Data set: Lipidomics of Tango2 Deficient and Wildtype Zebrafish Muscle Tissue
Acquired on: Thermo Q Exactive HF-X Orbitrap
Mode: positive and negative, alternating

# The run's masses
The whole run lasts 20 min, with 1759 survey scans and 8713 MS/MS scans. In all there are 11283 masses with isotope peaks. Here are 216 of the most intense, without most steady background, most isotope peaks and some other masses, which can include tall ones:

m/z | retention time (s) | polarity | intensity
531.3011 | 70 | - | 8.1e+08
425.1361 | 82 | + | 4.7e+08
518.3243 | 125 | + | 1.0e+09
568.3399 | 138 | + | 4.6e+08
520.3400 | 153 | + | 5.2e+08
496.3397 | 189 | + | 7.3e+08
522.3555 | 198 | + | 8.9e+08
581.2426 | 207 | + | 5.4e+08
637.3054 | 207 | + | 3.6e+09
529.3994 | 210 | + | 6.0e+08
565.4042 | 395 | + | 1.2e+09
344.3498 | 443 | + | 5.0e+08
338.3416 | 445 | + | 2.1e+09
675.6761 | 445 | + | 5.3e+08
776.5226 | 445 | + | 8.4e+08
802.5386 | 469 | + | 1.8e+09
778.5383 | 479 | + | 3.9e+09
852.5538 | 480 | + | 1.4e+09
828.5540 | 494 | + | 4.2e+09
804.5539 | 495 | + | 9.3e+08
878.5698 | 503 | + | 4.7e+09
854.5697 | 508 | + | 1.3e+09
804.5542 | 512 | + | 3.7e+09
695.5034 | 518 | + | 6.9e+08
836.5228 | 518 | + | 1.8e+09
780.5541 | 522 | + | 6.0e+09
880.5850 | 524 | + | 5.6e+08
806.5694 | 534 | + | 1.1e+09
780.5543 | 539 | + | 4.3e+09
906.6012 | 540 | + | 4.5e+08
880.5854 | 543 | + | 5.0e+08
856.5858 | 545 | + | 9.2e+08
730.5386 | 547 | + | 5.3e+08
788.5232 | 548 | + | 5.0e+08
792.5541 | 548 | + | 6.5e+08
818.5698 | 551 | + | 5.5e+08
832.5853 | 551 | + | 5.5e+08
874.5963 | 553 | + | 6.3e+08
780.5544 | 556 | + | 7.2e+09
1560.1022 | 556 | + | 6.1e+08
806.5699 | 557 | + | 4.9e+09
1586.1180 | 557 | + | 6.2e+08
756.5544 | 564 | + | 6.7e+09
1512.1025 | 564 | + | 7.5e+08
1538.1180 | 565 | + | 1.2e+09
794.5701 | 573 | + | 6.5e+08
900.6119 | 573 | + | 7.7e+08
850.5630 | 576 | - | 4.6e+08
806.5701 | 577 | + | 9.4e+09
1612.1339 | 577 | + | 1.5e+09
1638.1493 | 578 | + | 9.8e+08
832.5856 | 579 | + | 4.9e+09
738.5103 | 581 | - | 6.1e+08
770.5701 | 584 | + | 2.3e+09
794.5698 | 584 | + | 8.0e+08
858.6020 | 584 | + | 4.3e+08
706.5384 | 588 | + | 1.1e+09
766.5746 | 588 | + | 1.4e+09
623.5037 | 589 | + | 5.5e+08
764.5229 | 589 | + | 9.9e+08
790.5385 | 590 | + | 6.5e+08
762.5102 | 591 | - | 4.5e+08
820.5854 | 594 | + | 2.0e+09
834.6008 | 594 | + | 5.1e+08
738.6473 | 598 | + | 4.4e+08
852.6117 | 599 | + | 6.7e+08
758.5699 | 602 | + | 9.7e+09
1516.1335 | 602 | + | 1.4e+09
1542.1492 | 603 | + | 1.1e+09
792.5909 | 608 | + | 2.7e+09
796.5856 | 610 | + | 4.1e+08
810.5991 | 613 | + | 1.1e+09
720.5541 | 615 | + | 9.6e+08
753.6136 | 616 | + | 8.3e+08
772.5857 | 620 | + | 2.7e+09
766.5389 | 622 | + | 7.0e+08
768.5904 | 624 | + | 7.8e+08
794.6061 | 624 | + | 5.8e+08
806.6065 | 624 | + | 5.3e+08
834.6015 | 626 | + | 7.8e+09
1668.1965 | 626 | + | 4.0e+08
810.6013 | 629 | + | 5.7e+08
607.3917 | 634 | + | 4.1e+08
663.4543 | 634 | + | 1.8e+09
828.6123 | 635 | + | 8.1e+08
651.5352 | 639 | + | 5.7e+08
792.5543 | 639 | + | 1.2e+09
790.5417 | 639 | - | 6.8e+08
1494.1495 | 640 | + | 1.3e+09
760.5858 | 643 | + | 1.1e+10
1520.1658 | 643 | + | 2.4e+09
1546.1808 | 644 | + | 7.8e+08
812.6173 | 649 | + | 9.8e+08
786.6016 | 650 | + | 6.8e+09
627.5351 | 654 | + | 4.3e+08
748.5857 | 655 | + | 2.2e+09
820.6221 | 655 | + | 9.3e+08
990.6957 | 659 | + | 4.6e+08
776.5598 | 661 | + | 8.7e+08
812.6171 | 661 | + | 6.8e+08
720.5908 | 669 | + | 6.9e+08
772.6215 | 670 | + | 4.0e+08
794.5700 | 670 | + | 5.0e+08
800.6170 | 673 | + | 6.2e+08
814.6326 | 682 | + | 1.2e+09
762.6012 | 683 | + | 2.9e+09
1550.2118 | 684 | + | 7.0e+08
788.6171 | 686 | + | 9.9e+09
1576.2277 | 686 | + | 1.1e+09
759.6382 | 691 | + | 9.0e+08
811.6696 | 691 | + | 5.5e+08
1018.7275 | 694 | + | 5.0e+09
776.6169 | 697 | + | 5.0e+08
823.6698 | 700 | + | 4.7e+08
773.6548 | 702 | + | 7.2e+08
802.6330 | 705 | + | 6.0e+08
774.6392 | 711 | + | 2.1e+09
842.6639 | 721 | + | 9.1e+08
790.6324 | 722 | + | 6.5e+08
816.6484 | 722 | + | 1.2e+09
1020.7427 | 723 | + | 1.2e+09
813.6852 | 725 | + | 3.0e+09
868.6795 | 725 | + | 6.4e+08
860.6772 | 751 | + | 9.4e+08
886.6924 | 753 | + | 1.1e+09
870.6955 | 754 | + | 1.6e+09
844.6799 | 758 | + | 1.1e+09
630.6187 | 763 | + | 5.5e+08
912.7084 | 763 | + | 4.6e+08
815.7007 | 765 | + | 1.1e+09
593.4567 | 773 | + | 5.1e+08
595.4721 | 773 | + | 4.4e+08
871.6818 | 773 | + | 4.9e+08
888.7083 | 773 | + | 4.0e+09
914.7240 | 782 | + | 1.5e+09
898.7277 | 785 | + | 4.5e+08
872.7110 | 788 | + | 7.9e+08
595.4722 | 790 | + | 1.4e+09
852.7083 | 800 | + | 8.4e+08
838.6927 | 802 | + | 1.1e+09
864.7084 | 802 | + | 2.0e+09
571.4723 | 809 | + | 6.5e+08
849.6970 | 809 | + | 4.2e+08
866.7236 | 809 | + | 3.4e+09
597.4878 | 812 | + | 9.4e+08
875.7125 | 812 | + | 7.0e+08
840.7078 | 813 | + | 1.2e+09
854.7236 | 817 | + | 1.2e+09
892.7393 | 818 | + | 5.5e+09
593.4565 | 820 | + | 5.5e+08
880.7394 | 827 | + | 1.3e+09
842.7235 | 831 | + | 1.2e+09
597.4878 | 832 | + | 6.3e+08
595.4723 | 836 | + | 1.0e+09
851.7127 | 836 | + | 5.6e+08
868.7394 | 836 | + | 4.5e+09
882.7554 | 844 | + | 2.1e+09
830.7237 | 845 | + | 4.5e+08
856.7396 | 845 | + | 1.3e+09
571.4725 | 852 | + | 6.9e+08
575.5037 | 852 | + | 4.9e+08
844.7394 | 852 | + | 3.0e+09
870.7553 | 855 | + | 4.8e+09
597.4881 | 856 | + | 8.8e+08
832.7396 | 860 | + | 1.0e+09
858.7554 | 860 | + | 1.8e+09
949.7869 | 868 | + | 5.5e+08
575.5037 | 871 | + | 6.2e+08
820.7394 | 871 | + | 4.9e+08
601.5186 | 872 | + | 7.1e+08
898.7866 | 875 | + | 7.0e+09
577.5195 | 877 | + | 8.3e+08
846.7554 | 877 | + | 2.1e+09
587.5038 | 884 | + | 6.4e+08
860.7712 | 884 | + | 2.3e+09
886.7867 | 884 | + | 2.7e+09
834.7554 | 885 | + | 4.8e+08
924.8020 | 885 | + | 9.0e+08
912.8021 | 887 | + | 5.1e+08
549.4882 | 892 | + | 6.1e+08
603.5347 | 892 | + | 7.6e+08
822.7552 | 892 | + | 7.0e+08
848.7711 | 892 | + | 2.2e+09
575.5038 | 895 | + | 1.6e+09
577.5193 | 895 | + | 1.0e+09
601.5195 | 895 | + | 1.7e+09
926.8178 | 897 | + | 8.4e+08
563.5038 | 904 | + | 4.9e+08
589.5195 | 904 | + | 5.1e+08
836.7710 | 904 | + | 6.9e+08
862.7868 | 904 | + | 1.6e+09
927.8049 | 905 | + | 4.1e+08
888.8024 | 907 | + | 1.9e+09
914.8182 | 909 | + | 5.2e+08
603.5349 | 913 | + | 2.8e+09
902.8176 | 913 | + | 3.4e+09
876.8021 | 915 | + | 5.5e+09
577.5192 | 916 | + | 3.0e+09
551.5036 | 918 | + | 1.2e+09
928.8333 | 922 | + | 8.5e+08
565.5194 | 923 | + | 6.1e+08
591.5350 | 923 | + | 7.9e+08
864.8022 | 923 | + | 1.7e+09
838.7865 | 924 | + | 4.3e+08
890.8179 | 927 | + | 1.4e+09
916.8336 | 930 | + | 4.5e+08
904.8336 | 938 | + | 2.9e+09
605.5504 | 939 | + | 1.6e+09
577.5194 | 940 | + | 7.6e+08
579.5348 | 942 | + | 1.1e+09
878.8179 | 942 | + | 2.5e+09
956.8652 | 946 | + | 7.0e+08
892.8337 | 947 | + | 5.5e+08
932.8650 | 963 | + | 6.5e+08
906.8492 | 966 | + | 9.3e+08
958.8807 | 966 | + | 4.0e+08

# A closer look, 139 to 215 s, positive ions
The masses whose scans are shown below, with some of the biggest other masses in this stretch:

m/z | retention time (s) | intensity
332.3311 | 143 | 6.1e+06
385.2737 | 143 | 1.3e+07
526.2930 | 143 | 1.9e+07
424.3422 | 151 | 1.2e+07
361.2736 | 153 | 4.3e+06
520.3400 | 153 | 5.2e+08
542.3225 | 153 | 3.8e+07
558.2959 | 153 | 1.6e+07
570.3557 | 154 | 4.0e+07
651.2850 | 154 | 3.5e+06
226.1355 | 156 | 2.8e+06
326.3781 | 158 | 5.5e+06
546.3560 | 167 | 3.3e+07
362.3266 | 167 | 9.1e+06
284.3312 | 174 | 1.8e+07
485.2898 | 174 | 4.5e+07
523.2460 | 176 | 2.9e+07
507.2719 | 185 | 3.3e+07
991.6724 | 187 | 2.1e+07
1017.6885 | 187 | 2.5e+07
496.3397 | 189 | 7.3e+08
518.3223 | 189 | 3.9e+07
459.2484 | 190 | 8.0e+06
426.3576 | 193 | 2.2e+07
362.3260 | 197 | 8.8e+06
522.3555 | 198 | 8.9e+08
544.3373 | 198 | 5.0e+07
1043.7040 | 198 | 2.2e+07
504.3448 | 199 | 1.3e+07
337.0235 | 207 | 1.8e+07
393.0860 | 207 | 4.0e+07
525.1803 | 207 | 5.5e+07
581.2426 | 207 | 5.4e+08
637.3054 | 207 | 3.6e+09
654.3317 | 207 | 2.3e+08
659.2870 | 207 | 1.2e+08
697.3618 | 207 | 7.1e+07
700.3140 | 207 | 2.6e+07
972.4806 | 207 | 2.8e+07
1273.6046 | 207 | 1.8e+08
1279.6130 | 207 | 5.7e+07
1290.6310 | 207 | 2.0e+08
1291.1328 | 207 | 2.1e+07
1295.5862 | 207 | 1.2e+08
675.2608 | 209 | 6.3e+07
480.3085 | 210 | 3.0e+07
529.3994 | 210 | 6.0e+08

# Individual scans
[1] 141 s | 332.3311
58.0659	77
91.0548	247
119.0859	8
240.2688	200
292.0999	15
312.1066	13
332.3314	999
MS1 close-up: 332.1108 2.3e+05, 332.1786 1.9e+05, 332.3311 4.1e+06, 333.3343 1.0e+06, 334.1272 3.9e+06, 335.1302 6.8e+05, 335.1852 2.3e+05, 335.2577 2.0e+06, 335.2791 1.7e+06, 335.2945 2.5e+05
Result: Composition C23H42N+; not identified further. Likely class: Benzene and substituted derivatives.
Assigned peaks:
- 58.0659 C3H8N+
- 91.0548 C7H7+
- 240.2688 C16H34N+ loss of C7H8
- 332.3314 C23H42N+ precursor

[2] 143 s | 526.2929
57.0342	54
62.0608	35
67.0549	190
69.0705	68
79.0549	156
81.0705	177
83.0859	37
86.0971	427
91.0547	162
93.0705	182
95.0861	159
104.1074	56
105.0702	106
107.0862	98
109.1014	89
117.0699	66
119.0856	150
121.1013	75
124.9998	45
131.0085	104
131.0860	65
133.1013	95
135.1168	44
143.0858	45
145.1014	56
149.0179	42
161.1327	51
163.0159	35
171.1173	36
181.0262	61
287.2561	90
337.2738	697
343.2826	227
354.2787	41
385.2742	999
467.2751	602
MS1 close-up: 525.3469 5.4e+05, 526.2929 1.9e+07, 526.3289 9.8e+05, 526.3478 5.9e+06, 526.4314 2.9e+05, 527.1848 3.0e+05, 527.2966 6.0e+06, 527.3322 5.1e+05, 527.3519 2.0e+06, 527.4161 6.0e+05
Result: LPE 22:6, C27H44NO7P, [M+H]+; lysophosphatidylethanolamine by its class-specific fragments. The chain is known only by its carbons and double bonds.
Assigned peaks:
- 57.0342 C3H5O+
- 67.0549 C5H7+
- 69.0705 C5H9+
- 79.0549 C6H7+
- 81.0705 C6H9+
- 91.0547 C7H7+
- 93.0705 C7H9+
- 95.0861 C7H11+
- 105.0702 C8H9+
- 107.0862 C8H11+
- 109.1014 C8H13+
- 117.0699 C9H9+
- 119.0856 C9H11+
- 121.1013 C9H13+
- 131.0860 C10H11+
- 133.1013 C10H13+
- 135.1168 C10H15+
- 143.0858 C11H11+
- 145.1014 C11H13+
- 161.1327 C12H17+
- 181.0262 C5H10O5P+
- 337.2738 C21H37O3+
- 385.2742 C25H37O3+

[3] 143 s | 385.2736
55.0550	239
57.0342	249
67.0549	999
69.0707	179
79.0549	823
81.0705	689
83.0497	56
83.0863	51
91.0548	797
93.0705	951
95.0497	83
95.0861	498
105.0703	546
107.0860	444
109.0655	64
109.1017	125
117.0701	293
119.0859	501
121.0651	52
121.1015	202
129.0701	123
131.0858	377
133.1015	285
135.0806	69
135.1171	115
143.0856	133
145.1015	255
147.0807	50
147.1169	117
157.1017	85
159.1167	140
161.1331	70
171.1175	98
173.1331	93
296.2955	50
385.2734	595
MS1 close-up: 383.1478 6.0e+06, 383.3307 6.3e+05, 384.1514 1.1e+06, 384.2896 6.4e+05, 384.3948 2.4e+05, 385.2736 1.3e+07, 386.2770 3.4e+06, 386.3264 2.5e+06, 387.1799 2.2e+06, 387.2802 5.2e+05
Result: Composition C25H37O3+; not identified further.
Assigned peaks:
- 55.0550 C4H7+
- 57.0342 C3H5O+
- 67.0549 C5H7+
- 69.0707 C5H9+
- 79.0549 C6H7+
- 81.0705 C6H9+
- 83.0497 C5H7O+
- 83.0863 C6H11+
- 91.0548 C7H7+
- 93.0705 C7H9+
- 95.0497 C6H7O+
- 95.0861 C7H11+
- 105.0703 C8H9+
- 107.0860 C8H11+
- 109.0655 C7H9O+
- 109.1017 C8H13+
- 117.0701 C9H9+
- 119.0859 C9H11+
- 121.0651 C8H9O+
- 121.1015 C9H13+
- 129.0701 C10H9+
- 131.0858 C10H11+
- 133.1015 C10H13+
- 135.0806 C9H11O+
- 135.1171 C10H15+
- 143.0856 C11H11+
- 145.1015 C11H13+
- 147.0807 C10H11O+
- 147.1169 C11H15+
- 157.1017 C12H13+
- 159.1167 C12H15+
- 161.1331 C12H17+
- 171.1175 C13H15+
- 173.1331 C13H17+
- 385.2734 C25H37O3+ precursor

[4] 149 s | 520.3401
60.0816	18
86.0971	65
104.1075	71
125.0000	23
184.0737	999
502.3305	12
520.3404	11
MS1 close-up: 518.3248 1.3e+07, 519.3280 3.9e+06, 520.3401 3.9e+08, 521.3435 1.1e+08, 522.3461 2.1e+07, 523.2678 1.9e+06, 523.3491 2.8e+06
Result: Fragments are those of a lysophosphatidylcholine. Mass fits LPC 18:2, C26H50NO7P, as [M+H]+. Double-bond position and branching are not determined.
Assigned peaks:
- 86.0971 C5H12N+
- 104.1075 C5H14NO+
- 184.0737 C5H15NO4P+
- 520.3404 C26H51NO7P+ precursor

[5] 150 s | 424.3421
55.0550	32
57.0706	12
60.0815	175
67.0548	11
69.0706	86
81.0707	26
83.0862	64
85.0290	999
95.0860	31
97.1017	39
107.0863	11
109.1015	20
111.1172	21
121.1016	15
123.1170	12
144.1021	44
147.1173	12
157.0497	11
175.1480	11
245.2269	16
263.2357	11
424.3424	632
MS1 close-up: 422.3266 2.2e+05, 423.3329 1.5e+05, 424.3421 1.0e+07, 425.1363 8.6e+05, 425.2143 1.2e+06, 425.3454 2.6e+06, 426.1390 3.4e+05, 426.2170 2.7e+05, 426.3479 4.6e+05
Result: Composition C25H46NO4+; not identified further. Likely class: Fatty Acyls.
Assigned peaks:
- 60.0815 C3H10N+
- 69.0706 C5H9+
- 83.0862 C6H11+
- 85.0290 C4H5O2+
- 144.1021 C7H14NO2+
- 424.3424 C25H46NO4+ precursor

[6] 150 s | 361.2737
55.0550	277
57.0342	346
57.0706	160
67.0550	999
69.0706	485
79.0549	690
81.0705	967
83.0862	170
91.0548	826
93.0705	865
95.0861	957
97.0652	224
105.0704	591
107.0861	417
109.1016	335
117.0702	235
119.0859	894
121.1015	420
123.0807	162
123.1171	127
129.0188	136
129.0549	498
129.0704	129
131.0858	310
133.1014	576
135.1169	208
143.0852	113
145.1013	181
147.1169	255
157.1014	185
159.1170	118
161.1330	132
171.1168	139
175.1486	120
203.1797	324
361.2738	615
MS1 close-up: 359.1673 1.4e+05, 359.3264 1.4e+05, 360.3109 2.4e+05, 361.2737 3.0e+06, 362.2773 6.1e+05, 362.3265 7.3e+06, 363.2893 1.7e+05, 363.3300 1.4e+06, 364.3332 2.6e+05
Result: Composition C23H37O3+; not identified further.
Assigned peaks:
- 55.0550 C4H7+
- 57.0342 C3H5O+
- 57.0706 C4H9+
- 67.0550 C5H7+
- 69.0706 C5H9+
- 79.0549 C6H7+
- 81.0705 C6H9+
- 83.0862 C6H11+
- 91.0548 C7H7+
- 93.0705 C7H9+
- 95.0861 C7H11+
- 97.0652 C6H9O+
- 105.0704 C8H9+
- 107.0861 C8H11+
- 109.1016 C8H13+
- 117.0702 C9H9+
- 119.0859 C9H11+
- 121.1015 C9H13+
- 123.0807 C8H11O+
- 123.1171 C9H15+
- 129.0549 C6H9O3+
- 129.0704 C10H9+
- 131.0858 C10H11+
- 133.1014 C10H13+
- 135.1169 C10H15+
- 143.0852 C11H11+
- 145.1013 C11H13+
- 147.1169 C11H15+
- 157.1014 C12H13+
- 159.1170 C12H15+
- 161.1330 C12H17+
- 171.1168 C13H15+
- 175.1486 C13H19+
- 203.1797 C15H23+
- 361.2738 C23H37O3+ precursor

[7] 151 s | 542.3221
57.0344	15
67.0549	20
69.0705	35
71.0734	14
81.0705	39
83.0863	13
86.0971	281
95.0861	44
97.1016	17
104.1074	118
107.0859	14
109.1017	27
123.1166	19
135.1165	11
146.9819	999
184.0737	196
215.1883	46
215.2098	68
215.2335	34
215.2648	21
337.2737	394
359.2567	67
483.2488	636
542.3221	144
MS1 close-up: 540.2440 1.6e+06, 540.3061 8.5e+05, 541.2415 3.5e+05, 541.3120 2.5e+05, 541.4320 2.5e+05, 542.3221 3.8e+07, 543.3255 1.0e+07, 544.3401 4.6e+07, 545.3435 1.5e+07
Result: Appears at about the same time as scan 4, and together they fit one molecule, C26H50NO7P, as [M+H]+ there and [M+Na]+ here. So this ion is probably C26H50NNaO7P+.
Assigned peaks:
- 86.0971 C5H12N+
- 95.0861 C7H11+
- 104.1074 C5H14NO+
- 146.9819 C2H5NaO4P+
- 359.2567 C21H36NaO3+
- 483.2488 C23H41NaO7P+ loss of C3H9N
- 542.3221 C26H50NNaO7P+ precursor

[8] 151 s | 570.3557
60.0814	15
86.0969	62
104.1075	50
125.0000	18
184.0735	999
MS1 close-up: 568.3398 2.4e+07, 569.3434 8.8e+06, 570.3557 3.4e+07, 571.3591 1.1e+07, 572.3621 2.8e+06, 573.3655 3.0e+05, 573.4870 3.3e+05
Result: lysophosphatidylcholine; LPC 22:5; C30H52NO7P; [M+H]+.
Assigned peaks:
- 86.0969 C5H12N+
- 104.1075 C5H14NO+
- 184.0735 C5H15NO4P+

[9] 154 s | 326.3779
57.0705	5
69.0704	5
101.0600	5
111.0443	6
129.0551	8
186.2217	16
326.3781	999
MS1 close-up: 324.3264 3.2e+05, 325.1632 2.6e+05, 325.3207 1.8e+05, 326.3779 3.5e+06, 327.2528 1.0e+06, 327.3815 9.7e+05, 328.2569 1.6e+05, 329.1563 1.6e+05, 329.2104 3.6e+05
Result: Composition C22H48N+; not identified further.
Chance of each structure for C22H48N [M]+:
- Didecyl-dimethylammonium, CCCCCCCCCC[N+](C)(C)CCCCCCCCCC 0.47
- other 0.53
Assigned peaks:
- 57.0705 C4H9+
- 69.0704 C5H9+
- 186.2217 C12H28N+
- 326.3781 C22H48N+ precursor

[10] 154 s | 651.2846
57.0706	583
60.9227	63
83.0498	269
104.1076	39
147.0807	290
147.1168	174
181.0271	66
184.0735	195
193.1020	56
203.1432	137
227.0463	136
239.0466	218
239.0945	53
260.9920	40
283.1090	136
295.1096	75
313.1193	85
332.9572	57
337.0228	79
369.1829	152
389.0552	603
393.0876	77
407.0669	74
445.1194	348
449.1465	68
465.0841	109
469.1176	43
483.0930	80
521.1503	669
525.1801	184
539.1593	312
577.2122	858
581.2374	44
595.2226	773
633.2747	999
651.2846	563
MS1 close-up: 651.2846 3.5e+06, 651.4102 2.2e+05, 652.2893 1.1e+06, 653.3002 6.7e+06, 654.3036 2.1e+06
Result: Best formula C34H39FN4O8 as [M+H]+; not identified further.
Assigned peaks:
- 57.0706 C4H9+
- 83.0498 C5H7O+
- 147.0807 C10H11O+
- 147.1168 C11H15+
- 181.0271 C4H6FN2O5+
- 193.1020 C15H13+
- 203.1432 C14H19O+
- 313.1193 C17H17N2O4+
- 389.0552 C16H10FN4O7+
- 449.1465 C23H21N4O6+
- 465.0841 C22H14FN4O7+
- 469.1176 C22H18FN4O7+
- 525.1801 C26H26FN4O7+
- 539.1593 C26H24FN4O8+
- 577.2122 C30H30FN4O7+ loss of C4H10O
- 595.2226 C30H32FN4O8+ loss of C4H8
- 633.2747 C34H38FN4O7+ loss of H2O
- 651.2846 C34H40FN4O8+ precursor

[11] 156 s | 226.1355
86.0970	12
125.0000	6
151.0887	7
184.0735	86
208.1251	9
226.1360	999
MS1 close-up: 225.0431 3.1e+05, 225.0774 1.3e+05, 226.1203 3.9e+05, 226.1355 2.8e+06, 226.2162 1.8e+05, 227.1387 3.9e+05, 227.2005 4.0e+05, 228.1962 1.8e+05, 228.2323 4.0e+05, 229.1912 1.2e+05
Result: Neutral losses: H2O to 208.1251. Small ions: 86.0970 C5H12N+. Formula: undetermined. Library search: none.

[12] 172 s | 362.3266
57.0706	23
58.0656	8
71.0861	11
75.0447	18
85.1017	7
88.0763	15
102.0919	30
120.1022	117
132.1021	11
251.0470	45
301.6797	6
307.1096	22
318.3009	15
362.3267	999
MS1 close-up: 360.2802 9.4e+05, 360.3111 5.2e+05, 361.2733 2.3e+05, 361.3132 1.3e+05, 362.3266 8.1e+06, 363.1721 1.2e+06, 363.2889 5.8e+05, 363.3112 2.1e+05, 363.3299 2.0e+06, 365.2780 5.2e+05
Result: Likely formula C20H44NO4 ([M]+, ion C20H44NO4+). Likely class: Organonitrogen compounds.
Chance of each structure for C20H44NO4 [M]+:
- CCCCCCCCCCCCOCC(O)C[N+](C)(CCO)CCO 0.28
- other 0.72
Assigned peaks:
- 57.0706 C4H9+
- 58.0656 C3H8N+
- 71.0861 C5H11+
- 75.0447 C3H7O2+
- 85.1017 C6H13+
- 88.0763 C4H10NO+
- 102.0919 C5H12NO+
- 120.1022 C5H14NO2+
- 132.1021 C6H14NO2+
- 318.3009 C18H40NO3+ loss of C2H4O
- 362.3267 C20H44NO4+ precursor

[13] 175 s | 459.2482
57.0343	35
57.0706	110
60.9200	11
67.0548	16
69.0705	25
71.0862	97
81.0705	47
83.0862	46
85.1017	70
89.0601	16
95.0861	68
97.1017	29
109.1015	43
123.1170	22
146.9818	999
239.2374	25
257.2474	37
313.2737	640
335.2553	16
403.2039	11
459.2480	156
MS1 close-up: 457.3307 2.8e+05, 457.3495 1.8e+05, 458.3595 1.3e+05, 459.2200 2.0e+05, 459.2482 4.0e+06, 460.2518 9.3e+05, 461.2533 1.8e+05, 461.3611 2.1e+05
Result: Ion formula probably C21H41NaO7P+. Likely class: Glycerophospholipids.
Chance of each structure for C21H41O7P [M+Na]+:
- CCCCCCCCCCCCCCCC(=O)OCC(O)COP1(=O)OCCO1 (in silico) 0.12
- other 0.88
Assigned peaks:
- 57.0706 C4H9+
- 71.0862 C5H11+
- 81.0705 C6H9+
- 83.0862 C6H11+
- 85.1017 C6H13+
- 95.0861 C7H11+
- 109.1015 C8H13+
- 146.9818 C2H5NaO4P+
- 313.2737 C19H37O3+
- 459.2480 C21H41NaO7P+ precursor

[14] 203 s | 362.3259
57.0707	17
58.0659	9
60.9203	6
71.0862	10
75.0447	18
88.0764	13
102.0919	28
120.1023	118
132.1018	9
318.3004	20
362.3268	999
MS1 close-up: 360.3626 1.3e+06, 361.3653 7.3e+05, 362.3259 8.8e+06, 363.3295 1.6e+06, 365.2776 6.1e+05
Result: Likely formula C20H44NO4 ([M]+, ion C20H44NO4+). Likely class: Organonitrogen compounds.
Chance of each structure for C20H44NO4 [M]+:
- CCCCCCCCCCCCOCC(O)C[N+](C)(CCO)CCO 0.30
- other 0.70
Assigned peaks:
- 57.0707 C4H9+
- 58.0659 C3H8N+
- 71.0862 C5H11+
- 75.0447 C3H7O2+
- 88.0764 C4H10NO+
- 102.0919 C5H12NO+
- 120.1023 C5H14NO2+
- 132.1018 C6H14NO2+
- 318.3004 C18H40NO3+ loss of C2H4O
- 362.3268 C20H44NO4+ precursor

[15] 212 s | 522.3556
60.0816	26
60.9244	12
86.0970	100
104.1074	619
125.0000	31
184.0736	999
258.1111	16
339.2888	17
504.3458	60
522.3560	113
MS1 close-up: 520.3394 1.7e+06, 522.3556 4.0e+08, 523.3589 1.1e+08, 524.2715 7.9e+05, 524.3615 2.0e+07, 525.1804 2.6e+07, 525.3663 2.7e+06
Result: LPC 18:1, C26H52NO7P, [M+H]+; lysophosphatidylcholine by its class-specific fragments.
Assigned peaks:
- 86.0970 C5H12N+
- 104.1074 C5H14NO+
- 184.0736 C5H15NO4P+
- 504.3458 C26H51NO6P+ loss of H2O
- 522.3560 C26H53NO7P+ precursor

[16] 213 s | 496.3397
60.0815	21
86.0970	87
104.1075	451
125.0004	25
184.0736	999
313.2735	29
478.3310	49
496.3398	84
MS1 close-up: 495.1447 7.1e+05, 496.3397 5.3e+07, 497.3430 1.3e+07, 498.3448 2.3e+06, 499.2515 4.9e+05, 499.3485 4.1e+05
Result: [M+H]+ of LPC 16:0, C24H50NO7P (rule-based lipid annotation). The spectrum gives chain length, not branching or attachment site.
Assigned peaks:
- 86.0970 C5H12N+
- 104.1075 C5H14NO+
- 184.0736 C5H15NO4P+
- 478.3310 C24H49NO6P+ loss of H2O
- 496.3398 C24H51NO7P+ precursor

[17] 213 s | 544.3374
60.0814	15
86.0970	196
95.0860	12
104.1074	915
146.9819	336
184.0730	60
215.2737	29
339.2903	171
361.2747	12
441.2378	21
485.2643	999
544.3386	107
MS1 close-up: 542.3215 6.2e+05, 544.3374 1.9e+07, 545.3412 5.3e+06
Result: Appears at about the same time as scan 15, and the two masses fit one molecule, C26H52NO7P, as [M+H]+ there and [M+Na]+ here. LPC 18:1, C26H52NO7P, [M+Na]+ (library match). Double-bond position and branching are not determined.
Assigned peaks:
- 86.0970 C5H12N+
- 95.0860 C7H11+
- 104.1074 C5H14NO+
- 146.9819 C2H5NaO4P+
- 339.2903 C21H39O3+
- 441.2378 C21H39NaO6P+
- 485.2643 C23H43NaO7P+ loss of C3H9N
- 544.3386 C26H52NNaO7P+ precursor

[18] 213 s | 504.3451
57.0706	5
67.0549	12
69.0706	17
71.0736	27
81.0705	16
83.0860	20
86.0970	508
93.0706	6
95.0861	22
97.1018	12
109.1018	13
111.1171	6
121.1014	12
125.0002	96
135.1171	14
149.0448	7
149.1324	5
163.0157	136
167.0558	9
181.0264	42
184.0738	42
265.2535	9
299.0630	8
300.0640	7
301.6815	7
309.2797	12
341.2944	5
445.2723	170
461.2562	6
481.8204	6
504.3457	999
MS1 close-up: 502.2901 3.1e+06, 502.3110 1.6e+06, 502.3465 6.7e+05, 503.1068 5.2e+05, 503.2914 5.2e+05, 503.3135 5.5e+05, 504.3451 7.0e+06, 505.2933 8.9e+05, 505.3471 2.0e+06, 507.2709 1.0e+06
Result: Ion formula probably C26H51NO6P+. Likely class: Glycerophospholipids.
Assigned peaks:
- 86.0970 C5H12N+
- 95.0861 C7H11+
- 125.0002 C2H6O4P+
- 163.0157 C5H8O4P+
- 181.0264 C5H10O5P+
- 184.0738 C5H15NO4P+
- 445.2723 C23H42O6P+ loss of C3H9N
- 504.3457 C26H51NO6P+ precursor

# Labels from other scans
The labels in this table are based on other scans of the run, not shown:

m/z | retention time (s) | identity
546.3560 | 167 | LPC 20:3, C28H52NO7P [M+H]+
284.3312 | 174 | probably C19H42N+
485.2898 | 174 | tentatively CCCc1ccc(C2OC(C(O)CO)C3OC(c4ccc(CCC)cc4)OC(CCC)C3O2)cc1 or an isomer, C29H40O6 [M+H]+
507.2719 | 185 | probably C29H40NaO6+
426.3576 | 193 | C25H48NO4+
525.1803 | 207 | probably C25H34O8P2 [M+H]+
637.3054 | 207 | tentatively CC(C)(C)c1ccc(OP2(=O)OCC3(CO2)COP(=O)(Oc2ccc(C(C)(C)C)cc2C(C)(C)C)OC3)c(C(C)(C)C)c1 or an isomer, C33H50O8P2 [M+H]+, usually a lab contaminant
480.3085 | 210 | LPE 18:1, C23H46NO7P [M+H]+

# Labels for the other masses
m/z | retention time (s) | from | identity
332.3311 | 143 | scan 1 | C23H42N+
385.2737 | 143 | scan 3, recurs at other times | C25H37O3+ (perhaps background, or a peak's tail)
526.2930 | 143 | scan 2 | LPE 22:6, C27H44NO7P [M+H]+
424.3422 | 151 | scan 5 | C25H46NO4+
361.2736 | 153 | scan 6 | C23H37O3+
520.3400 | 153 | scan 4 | LPC 18:2, C26H50NO7P [M+H]+
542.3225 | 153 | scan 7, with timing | probably [M+Na]+ of the molecule that gives 520.3400 (LPC 18:2)
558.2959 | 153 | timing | probably [M+K]+ of the molecule that gives 520.3400 (LPC 18:2)
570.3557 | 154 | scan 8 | LPC 22:5, C30H52NO7P [M+H]+
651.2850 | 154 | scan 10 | probably C34H39FN4O8 [M+H]+
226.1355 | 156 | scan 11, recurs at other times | unassigned (perhaps background, or a peak's tail)
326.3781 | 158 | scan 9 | C22H48N+
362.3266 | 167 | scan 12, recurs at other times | probably C20H44NO4 [M]+ (perhaps background, or a peak's tail)
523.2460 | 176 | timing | probably [M+K]+ of the molecule that gives 485.2898 (C29H40O6)
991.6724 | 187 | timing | probably [2M+H]+ of the molecule that gives 496.3397 (LPC 16:0)
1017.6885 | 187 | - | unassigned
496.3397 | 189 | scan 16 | LPC 16:0, C24H50NO7P [M+H]+
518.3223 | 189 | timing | probably [M+Na]+ of the molecule that gives 496.3397 (LPC 16:0)
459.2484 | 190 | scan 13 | tentatively C21H41NaO7P+
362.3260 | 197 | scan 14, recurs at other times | probably C20H44NO4 [M]+ (perhaps background, or a peak's tail)
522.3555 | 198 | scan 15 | LPC 18:1, C26H52NO7P [M+H]+
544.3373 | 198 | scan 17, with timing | probably [M+Na]+ of the molecule that gives 522.3555 (LPC 18:1)
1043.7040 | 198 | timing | probably [2M+H]+ of the molecule that gives 522.3555 (LPC 18:1)
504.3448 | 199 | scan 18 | tentatively C26H51NO6P+
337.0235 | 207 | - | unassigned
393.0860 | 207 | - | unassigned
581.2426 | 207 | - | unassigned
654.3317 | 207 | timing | probably [M+NH4]+ of the molecule that gives 637.3054 (C33H50O8P2), usually a lab contaminant
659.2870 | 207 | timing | probably [M+Na]+ of the molecule that gives 637.3054 (C33H50O8P2), usually a lab contaminant
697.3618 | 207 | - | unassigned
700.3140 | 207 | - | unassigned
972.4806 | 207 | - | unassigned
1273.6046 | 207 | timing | probably [2M+H]+ of the molecule that gives 637.3054 (C33H50O8P2), usually a lab contaminant
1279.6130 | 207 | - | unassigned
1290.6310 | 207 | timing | probably [2M+NH4]+ of the molecule that gives 637.3054 (C33H50O8P2), usually a lab contaminant
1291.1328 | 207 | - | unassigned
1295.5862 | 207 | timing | probably [2M+Na]+ of the molecule that gives 637.3054 (C33H50O8P2), usually a lab contaminant
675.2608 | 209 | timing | probably [M+K]+ of the molecule that gives 637.3054 (C33H50O8P2), usually a lab contaminant
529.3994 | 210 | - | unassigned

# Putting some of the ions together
- At 153 s, 3 masses probably come from one molecule, LPC 18:2 (C26H50NO7P): 520.3400 [M+H]+, 542.3225 [M+Na]+ and 558.2959 [M+K]+.
- At 174 s, 2 masses probably come from one molecule, tentatively CCCc1ccc(C2OC(C(O)CO)C3OC(c4ccc(CCC)cc4)OC(CCC)C3O2)cc1 or an isomer (C29H40O6): 485.2898 [M+H]+ and 523.2460 [M+K]+.
- At 189 s, 3 masses probably come from one molecule, LPC 16:0 (C24H50NO7P): 496.3397 [M+H]+, 518.3223 [M+Na]+ and 991.6724 [2M+H]+.
- At 198 s, 3 masses probably come from one molecule, LPC 18:1 (C26H52NO7P): 522.3555 [M+H]+, 544.3373 [M+Na]+ and 1043.7040 [2M+H]+.
- At 207 s, 7 masses probably come from one molecule, tentatively CC(C)(C)c1ccc(OP2(=O)OCC3(CO2)COP(=O)(Oc2ccc(C(C)(C)C)cc2C(C)(C)C)OC3)c(C(C)(C)C)c1 or an isomer (C33H50O8P2), usually a lab contaminant: 637.3054 [M+H]+, 659.2870 [M+Na]+, 654.3317 [M+NH4]+, 675.2608 [M+K]+, 1273.6046 [2M+H]+, 1295.5862 [2M+Na]+ and 1290.6310 [2M+NH4]+.